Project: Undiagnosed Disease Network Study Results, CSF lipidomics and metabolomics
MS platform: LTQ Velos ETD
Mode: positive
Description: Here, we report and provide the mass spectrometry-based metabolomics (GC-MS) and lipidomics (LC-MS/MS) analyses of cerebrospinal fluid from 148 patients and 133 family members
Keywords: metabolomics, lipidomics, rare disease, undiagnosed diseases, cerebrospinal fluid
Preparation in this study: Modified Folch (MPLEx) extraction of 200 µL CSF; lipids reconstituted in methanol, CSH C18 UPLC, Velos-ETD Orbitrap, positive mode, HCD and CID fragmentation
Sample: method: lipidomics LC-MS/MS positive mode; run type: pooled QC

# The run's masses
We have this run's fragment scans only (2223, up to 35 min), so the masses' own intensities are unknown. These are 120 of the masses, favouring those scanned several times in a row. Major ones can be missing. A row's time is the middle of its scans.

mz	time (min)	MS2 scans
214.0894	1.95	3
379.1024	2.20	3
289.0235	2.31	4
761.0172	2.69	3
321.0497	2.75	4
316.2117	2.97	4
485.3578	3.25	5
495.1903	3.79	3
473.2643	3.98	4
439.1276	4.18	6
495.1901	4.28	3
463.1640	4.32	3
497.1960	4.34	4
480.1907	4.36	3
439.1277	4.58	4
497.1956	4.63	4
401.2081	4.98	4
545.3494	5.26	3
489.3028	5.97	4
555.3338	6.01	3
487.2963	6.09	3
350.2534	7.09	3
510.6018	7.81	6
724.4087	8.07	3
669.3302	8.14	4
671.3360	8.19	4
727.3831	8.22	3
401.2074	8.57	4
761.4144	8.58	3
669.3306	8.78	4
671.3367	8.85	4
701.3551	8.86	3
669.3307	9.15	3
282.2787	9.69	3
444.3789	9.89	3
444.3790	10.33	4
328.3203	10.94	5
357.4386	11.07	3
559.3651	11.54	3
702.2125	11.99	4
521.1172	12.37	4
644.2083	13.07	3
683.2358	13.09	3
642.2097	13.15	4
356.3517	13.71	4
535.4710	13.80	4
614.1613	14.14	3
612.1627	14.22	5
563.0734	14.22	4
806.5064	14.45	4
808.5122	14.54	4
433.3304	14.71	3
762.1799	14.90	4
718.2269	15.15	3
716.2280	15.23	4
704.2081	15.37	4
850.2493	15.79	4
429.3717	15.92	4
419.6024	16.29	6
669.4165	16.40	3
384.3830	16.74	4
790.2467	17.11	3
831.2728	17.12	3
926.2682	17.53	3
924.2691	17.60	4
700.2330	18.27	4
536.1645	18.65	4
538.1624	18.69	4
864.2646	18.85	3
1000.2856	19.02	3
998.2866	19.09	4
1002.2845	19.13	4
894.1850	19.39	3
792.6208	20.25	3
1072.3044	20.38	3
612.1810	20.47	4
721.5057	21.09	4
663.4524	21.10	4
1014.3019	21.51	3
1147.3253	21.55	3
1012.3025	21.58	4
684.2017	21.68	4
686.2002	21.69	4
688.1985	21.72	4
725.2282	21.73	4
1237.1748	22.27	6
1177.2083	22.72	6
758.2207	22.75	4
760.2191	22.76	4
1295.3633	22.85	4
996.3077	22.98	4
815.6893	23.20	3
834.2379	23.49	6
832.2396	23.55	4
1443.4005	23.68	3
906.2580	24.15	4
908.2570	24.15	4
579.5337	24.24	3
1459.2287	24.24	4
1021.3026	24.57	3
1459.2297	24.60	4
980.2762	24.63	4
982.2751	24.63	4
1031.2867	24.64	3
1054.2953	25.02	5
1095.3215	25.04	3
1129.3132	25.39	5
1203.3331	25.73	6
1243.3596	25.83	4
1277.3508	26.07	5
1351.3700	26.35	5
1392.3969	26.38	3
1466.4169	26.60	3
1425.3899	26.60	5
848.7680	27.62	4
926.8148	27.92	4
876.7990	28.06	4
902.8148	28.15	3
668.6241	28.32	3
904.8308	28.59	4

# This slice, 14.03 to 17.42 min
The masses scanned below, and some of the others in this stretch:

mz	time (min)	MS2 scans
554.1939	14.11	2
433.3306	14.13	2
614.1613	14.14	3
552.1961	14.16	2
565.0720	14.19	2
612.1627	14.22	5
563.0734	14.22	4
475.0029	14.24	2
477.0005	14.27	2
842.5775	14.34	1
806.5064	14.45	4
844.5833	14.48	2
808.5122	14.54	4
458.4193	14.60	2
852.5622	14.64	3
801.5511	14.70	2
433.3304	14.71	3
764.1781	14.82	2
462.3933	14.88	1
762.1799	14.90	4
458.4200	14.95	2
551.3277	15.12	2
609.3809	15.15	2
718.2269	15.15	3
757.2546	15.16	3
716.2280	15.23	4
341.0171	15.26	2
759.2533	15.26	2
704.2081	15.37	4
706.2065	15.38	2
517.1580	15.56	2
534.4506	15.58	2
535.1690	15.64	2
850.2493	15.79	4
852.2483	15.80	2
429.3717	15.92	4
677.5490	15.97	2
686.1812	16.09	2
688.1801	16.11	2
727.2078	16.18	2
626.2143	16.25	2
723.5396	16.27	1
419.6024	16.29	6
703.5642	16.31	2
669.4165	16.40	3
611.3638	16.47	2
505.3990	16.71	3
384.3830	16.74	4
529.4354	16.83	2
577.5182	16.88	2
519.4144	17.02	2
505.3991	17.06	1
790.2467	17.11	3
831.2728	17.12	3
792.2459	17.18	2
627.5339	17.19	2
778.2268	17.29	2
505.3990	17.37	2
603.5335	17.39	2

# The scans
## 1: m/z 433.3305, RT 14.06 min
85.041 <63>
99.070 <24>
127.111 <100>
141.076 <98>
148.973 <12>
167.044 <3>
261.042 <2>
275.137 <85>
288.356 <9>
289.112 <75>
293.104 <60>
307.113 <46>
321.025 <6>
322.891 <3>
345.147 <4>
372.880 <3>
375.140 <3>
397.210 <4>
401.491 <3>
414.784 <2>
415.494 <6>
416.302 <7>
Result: Ion formula probably C27H45O4+. This scan alone may not settle the call. Much of the strong signal is not assigned to this ion.

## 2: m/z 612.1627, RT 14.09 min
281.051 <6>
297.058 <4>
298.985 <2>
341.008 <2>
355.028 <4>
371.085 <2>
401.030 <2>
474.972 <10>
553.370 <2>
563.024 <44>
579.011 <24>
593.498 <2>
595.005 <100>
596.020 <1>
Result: Likely siloxane background ion. This scan alone may not settle the call. Confidence 0.93.

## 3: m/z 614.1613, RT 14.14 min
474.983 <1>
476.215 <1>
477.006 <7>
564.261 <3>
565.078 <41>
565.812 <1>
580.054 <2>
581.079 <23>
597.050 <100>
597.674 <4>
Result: Likely siloxane background ion. This scan alone may not settle the call. Confidence 0.93.

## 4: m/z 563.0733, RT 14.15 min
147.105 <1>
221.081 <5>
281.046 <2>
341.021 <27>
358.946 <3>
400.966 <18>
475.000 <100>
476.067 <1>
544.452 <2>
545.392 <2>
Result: Likely siloxane background ion. This scan alone may not settle the call. Confidence 0.93.

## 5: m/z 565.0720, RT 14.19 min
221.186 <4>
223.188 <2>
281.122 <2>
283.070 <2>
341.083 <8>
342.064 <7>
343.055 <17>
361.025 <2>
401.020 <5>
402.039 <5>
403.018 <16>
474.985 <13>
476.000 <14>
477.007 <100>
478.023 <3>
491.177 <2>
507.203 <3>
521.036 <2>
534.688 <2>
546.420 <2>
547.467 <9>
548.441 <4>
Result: Likely siloxane background ion. This scan alone may not settle the call. Confidence 0.93.

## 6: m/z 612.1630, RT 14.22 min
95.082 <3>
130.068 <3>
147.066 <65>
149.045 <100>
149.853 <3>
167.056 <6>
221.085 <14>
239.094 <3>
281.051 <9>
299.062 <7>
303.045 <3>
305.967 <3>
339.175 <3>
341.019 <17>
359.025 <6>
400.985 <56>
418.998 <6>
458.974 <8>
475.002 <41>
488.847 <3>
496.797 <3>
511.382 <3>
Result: Likely siloxane background ion. Confidence 0.95.

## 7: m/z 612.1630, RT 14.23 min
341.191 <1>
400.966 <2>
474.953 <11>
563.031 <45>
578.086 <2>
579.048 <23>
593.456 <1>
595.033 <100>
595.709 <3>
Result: Likely siloxane background ion. This scan alone may not settle the call. Confidence 0.93.

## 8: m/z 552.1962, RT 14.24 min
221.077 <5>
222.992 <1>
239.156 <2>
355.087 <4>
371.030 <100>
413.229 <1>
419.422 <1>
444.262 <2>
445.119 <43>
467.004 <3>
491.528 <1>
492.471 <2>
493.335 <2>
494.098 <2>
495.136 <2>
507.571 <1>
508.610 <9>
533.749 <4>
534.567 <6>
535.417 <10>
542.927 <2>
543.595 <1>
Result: Likely siloxane background ion. This scan alone may not settle the call. Confidence 0.93.

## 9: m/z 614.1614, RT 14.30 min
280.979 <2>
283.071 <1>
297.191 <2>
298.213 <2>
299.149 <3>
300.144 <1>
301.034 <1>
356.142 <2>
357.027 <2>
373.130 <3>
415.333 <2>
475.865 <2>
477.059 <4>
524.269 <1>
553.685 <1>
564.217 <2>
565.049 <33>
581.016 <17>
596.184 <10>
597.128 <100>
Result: Likely siloxane background ion. This scan alone may not settle the call. Confidence 0.93.

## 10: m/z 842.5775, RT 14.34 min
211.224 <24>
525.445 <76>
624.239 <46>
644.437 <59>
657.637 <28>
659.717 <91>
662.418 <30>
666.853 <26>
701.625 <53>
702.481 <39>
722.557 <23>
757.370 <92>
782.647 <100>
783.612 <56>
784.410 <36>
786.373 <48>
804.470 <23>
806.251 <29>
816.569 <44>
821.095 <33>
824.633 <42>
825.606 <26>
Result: Ion formula probably C50H76N5O6+. Another ion of the same compound would help confirm this.

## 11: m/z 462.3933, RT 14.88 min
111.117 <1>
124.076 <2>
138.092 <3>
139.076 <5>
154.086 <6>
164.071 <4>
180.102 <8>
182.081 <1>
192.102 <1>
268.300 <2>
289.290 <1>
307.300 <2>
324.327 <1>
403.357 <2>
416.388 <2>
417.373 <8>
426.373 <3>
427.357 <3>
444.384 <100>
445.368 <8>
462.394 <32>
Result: Composition C29H52NO3+; not identified further. Confidence 0.99.
Peak assignments:
- m/z 139.076 C8H11O2+
- m/z 154.086 C8H12NO2+
- m/z 180.102 C10H14NO2+
- m/z 417.373 C28H49O2+
- m/z 444.384 C29H50NO2+
- m/z 445.368 C29H49O3+
- m/z 462.394 C29H52NO3+ precursor

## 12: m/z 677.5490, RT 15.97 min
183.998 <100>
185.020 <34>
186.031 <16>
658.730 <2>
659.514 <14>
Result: Ion formula probably C37H76N2O6P+. What was isolated is the M+2 isotope of that ion.

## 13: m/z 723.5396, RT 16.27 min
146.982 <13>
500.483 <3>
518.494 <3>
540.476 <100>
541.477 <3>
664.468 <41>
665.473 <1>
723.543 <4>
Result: [M+Na]+ of SM 34:2;O2, C39H77N2O6P. Confidence 0.98.
Peak assignments:
- m/z 146.982 C2H5NaO4P+
- m/z 664.468 C36H68NNaO6P+
- m/z 723.543 C39H77N2NaO6P+ precursor

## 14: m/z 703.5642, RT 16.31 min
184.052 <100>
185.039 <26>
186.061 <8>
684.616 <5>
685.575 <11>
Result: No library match. Formula candidates: C47H75O4+ 0.20.

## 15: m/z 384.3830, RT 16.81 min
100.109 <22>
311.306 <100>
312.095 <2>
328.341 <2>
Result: Composition C24H50NO2+; not identified further.

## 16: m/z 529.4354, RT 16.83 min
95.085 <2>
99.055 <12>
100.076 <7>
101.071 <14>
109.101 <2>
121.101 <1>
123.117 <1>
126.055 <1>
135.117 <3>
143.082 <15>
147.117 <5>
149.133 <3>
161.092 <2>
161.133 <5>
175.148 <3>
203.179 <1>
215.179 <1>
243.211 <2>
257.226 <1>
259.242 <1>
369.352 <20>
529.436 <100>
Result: Ion formula probably C33H57N2O3+. Confidence 0.80.
Peak assignments:
- m/z 95.085 C7H11+
- m/z 99.055 C4H7N2O+
- m/z 100.076 C5H10NO+
- m/z 101.071 C4H9N2O+
- m/z 109.101 C8H13+
- m/z 121.101 C9H13+
- m/z 123.117 C9H15+
- m/z 126.055 C6H8NO2+
- m/z 135.117 C10H15+
- m/z 143.082 C6H11N2O2+
- m/z 147.117 C11H15+
- m/z 149.133 C11H17+
- m/z 161.092 C6H13N2O3+
- m/z 161.133 C12H17+
- m/z 175.148 C13H19+
- m/z 203.179 C15H23+
- m/z 215.179 C16H23+
- m/z 243.211 C18H27+
- m/z 257.226 C19H29+
- m/z 259.242 C19H31+
- m/z 369.352 C27H45+
- m/z 529.436 C33H57N2O3+ precursor
Chance of each structure for C33H56N2O3 [M+H]+:
- CC(C)CCCC(C)C1CCC2C3CC=C4CC(OC(=O)C(C)NC(=O)C(C)N)CCC4(C)C3CCC12C 15%
- CC(C)CCCC(C)C1CCC2C3CC=C4CC(OC(=O)C(N)CC(C)C(N)=O)CCC4(C)C3CCC12C 13%
- C=C(C)C1CCC2(C(=O)NCCCN)CCC3(C)C(CCC4C5(C)CCC(O)C(C)(CO)C5CCC43C)C12 4%
- CC(C)CCCC(C)C1CCC2C3CC=C4CC(OC(=O)CCC(=O)NCCN)CCC4(C)C3CCC12C 4%
- none of these 64%

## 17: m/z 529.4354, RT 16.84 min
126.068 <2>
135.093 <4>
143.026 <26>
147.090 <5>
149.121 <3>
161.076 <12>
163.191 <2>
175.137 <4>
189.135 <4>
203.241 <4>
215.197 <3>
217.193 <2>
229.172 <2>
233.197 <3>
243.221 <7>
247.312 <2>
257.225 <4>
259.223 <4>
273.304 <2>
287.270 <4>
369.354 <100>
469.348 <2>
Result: Ion formula probably C33H57N2O3+. This scan alone may not settle the call.

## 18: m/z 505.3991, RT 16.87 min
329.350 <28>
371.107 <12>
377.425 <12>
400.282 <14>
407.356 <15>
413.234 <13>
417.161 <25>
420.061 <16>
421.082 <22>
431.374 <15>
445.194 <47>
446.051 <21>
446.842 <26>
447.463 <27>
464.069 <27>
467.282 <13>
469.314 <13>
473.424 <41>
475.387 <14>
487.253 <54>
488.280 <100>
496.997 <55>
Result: Ion formula probably C30H53N2O4+. This scan alone may not settle the call. Much of the strong signal is not assigned to this ion.

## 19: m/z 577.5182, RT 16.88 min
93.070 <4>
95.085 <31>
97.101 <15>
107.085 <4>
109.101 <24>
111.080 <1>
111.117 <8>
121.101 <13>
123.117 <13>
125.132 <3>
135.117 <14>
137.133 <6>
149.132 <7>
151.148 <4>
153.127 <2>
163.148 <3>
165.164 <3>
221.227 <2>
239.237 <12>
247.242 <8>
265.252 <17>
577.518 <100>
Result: Composition C37H69O4+; not identified further. Confidence 1.00. Class: Glycerolipids.
Peak assignments:
- m/z 93.070 C7H9+
- m/z 95.085 C7H11+
- m/z 97.101 C7H13+
- m/z 107.085 C8H11+
- m/z 109.101 C8H13+
- m/z 111.117 C8H15+
- m/z 121.101 C9H13+
- m/z 123.117 C9H15+
- m/z 125.132 C9H17+
- m/z 135.117 C10H15+
- m/z 137.133 C10H17+
- m/z 149.132 C11H17+
- m/z 151.148 C11H19+
- m/z 153.127 C10H17O+
- m/z 163.148 C12H19+
- m/z 165.164 C12H21+
- m/z 221.227 C16H29+
- m/z 239.237 C16H31O+
- m/z 247.242 C18H31+
- m/z 265.252 C18H33O+
- m/z 577.518 C37H69O4+ precursor

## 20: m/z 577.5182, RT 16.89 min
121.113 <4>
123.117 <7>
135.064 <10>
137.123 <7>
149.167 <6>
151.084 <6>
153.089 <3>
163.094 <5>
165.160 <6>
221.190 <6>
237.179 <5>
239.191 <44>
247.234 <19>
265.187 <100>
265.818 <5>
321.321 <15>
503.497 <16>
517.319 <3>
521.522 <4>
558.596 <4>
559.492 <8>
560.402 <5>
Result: Composition C37H69O4+; not identified further. This scan alone may not settle the call.

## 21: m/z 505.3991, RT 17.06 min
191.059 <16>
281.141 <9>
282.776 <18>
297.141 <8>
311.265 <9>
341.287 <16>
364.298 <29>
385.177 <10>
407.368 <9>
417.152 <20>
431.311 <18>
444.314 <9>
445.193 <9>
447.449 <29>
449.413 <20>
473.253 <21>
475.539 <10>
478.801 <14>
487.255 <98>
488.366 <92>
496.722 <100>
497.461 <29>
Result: Ion formula probably C30H53N2O4+. This scan alone may not settle the call.

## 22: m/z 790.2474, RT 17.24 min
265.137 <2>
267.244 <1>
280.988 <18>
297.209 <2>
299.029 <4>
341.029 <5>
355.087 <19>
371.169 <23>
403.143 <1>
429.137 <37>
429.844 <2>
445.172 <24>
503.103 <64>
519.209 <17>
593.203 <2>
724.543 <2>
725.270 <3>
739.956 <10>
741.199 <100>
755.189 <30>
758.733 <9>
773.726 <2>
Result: Likely siloxane background ion. This scan alone may not settle the call. Confidence 0.93.

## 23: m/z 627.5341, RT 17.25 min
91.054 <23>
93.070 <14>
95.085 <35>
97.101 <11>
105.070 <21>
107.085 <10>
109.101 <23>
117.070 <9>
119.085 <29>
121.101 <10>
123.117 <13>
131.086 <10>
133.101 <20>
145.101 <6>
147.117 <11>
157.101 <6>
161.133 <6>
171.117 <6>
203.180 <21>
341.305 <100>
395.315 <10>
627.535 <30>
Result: Ion formula probably C41H71O4+.
Peak assignments:
- m/z 91.054 C7H7+
- m/z 93.070 C7H9+
- m/z 95.085 C7H11+
- m/z 97.101 C7H13+
- m/z 105.070 C8H9+
- m/z 107.085 C8H11+
- m/z 109.101 C8H13+
- m/z 117.070 C9H9+
- m/z 119.085 C9H11+
- m/z 121.101 C9H13+
- m/z 123.117 C9H15+
- m/z 131.086 C10H11+
- m/z 133.101 C10H13+
- m/z 145.101 C11H13+
- m/z 147.117 C11H15+
- m/z 157.101 C12H13+
- m/z 161.133 C12H17+
- m/z 171.117 C13H15+
- m/z 203.180 C15H23+
- m/z 341.305 C21H41O3+
- m/z 395.315 C24H43O4+
- m/z 627.535 C41H71O4+ precursor

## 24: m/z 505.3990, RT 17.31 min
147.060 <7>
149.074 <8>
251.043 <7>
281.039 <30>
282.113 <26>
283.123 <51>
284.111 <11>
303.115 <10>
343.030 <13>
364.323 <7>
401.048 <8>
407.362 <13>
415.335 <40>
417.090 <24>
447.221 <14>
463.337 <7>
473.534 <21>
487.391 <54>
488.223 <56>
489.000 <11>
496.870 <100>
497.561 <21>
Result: Ion formula probably C30H53N2O4+. This scan alone may not settle the call. Much of the strong signal is not assigned to this ion.

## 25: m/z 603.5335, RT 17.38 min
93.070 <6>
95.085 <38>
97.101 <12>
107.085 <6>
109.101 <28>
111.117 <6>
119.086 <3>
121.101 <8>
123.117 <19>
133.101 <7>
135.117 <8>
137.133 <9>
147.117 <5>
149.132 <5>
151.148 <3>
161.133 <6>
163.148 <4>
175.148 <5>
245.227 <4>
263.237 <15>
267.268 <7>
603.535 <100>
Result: Ion C39H71O4+, likely [M+H-H2O]+ of C39H72O5; structure open. Confidence 0.92. Class: Glycerolipids.
Peak assignments:
- m/z 93.070 C7H9+
- m/z 95.085 C7H11+
- m/z 97.101 C7H13+
- m/z 107.085 C8H11+
- m/z 109.101 C8H13+
- m/z 111.117 C8H15+
- m/z 119.086 C9H11+
- m/z 121.101 C9H13+
- m/z 123.117 C9H15+
- m/z 133.101 C10H13+
- m/z 135.117 C10H15+
- m/z 137.133 C10H17+
- m/z 147.117 C11H15+
- m/z 149.132 C11H17+
- m/z 151.148 C11H19+
- m/z 161.133 C12H17+
- m/z 163.148 C12H19+
- m/z 175.148 C13H19+
- m/z 245.227 C18H29+
- m/z 263.237 C18H31O+
- m/z 267.268 C18H35O+
- m/z 603.535 C39H71O4+ precursor

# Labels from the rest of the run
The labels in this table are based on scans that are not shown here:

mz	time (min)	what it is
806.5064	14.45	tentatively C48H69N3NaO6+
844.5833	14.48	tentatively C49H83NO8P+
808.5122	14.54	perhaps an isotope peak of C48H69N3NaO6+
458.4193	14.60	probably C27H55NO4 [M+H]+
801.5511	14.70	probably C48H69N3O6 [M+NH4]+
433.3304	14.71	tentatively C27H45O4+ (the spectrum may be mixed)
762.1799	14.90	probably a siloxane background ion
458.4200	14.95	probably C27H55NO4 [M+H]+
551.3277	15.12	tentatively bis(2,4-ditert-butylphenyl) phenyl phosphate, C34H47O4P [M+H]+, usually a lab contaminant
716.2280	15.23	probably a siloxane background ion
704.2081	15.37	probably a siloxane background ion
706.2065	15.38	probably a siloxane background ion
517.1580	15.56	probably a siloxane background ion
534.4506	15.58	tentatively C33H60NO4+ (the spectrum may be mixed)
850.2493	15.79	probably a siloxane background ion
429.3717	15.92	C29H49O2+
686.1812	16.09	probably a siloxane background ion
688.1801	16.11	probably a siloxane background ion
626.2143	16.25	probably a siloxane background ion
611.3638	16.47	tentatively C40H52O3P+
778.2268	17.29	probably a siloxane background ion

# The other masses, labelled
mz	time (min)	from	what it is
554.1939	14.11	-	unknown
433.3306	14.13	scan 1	tentatively C27H45O4+ (the spectrum may be mixed)
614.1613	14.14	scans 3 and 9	probably a siloxane background ion
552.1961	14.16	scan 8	probably a siloxane background ion
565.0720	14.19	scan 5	probably a siloxane background ion
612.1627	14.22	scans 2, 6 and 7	probably a siloxane background ion
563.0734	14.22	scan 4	probably a siloxane background ion
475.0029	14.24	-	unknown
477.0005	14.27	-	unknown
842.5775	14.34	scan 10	tentatively C50H76N5O6+
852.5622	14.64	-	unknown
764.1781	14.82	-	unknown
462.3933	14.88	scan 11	C29H52NO3+
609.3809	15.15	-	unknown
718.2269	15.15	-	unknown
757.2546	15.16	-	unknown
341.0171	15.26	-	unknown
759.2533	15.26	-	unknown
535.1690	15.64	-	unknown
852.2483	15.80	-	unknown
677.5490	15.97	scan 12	perhaps an isotope peak of C37H76N2O6P+
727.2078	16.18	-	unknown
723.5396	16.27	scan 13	SM 34:2;O2, C39H77N2O6P [M+Na]+
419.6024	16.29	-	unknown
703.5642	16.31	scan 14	unknown
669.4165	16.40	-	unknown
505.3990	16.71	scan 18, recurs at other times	tentatively C30H53N2O4+ (the spectrum may be mixed) (perhaps background, or a peak's tail)
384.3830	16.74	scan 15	probably C24H50NO2+
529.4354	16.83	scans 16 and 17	tentatively C33H57N2O3+
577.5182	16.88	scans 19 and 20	C37H69O4+
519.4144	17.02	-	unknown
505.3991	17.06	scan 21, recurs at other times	tentatively C30H53N2O4+ (perhaps background, or a peak's tail)
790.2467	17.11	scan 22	probably a siloxane background ion
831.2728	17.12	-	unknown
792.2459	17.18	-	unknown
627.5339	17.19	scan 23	tentatively C41H71O4+
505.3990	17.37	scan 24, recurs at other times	tentatively C30H53N2O4+ (the spectrum may be mixed) (perhaps background, or a peak's tail)
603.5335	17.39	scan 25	probably C39H72O5 [M+H-H2O]+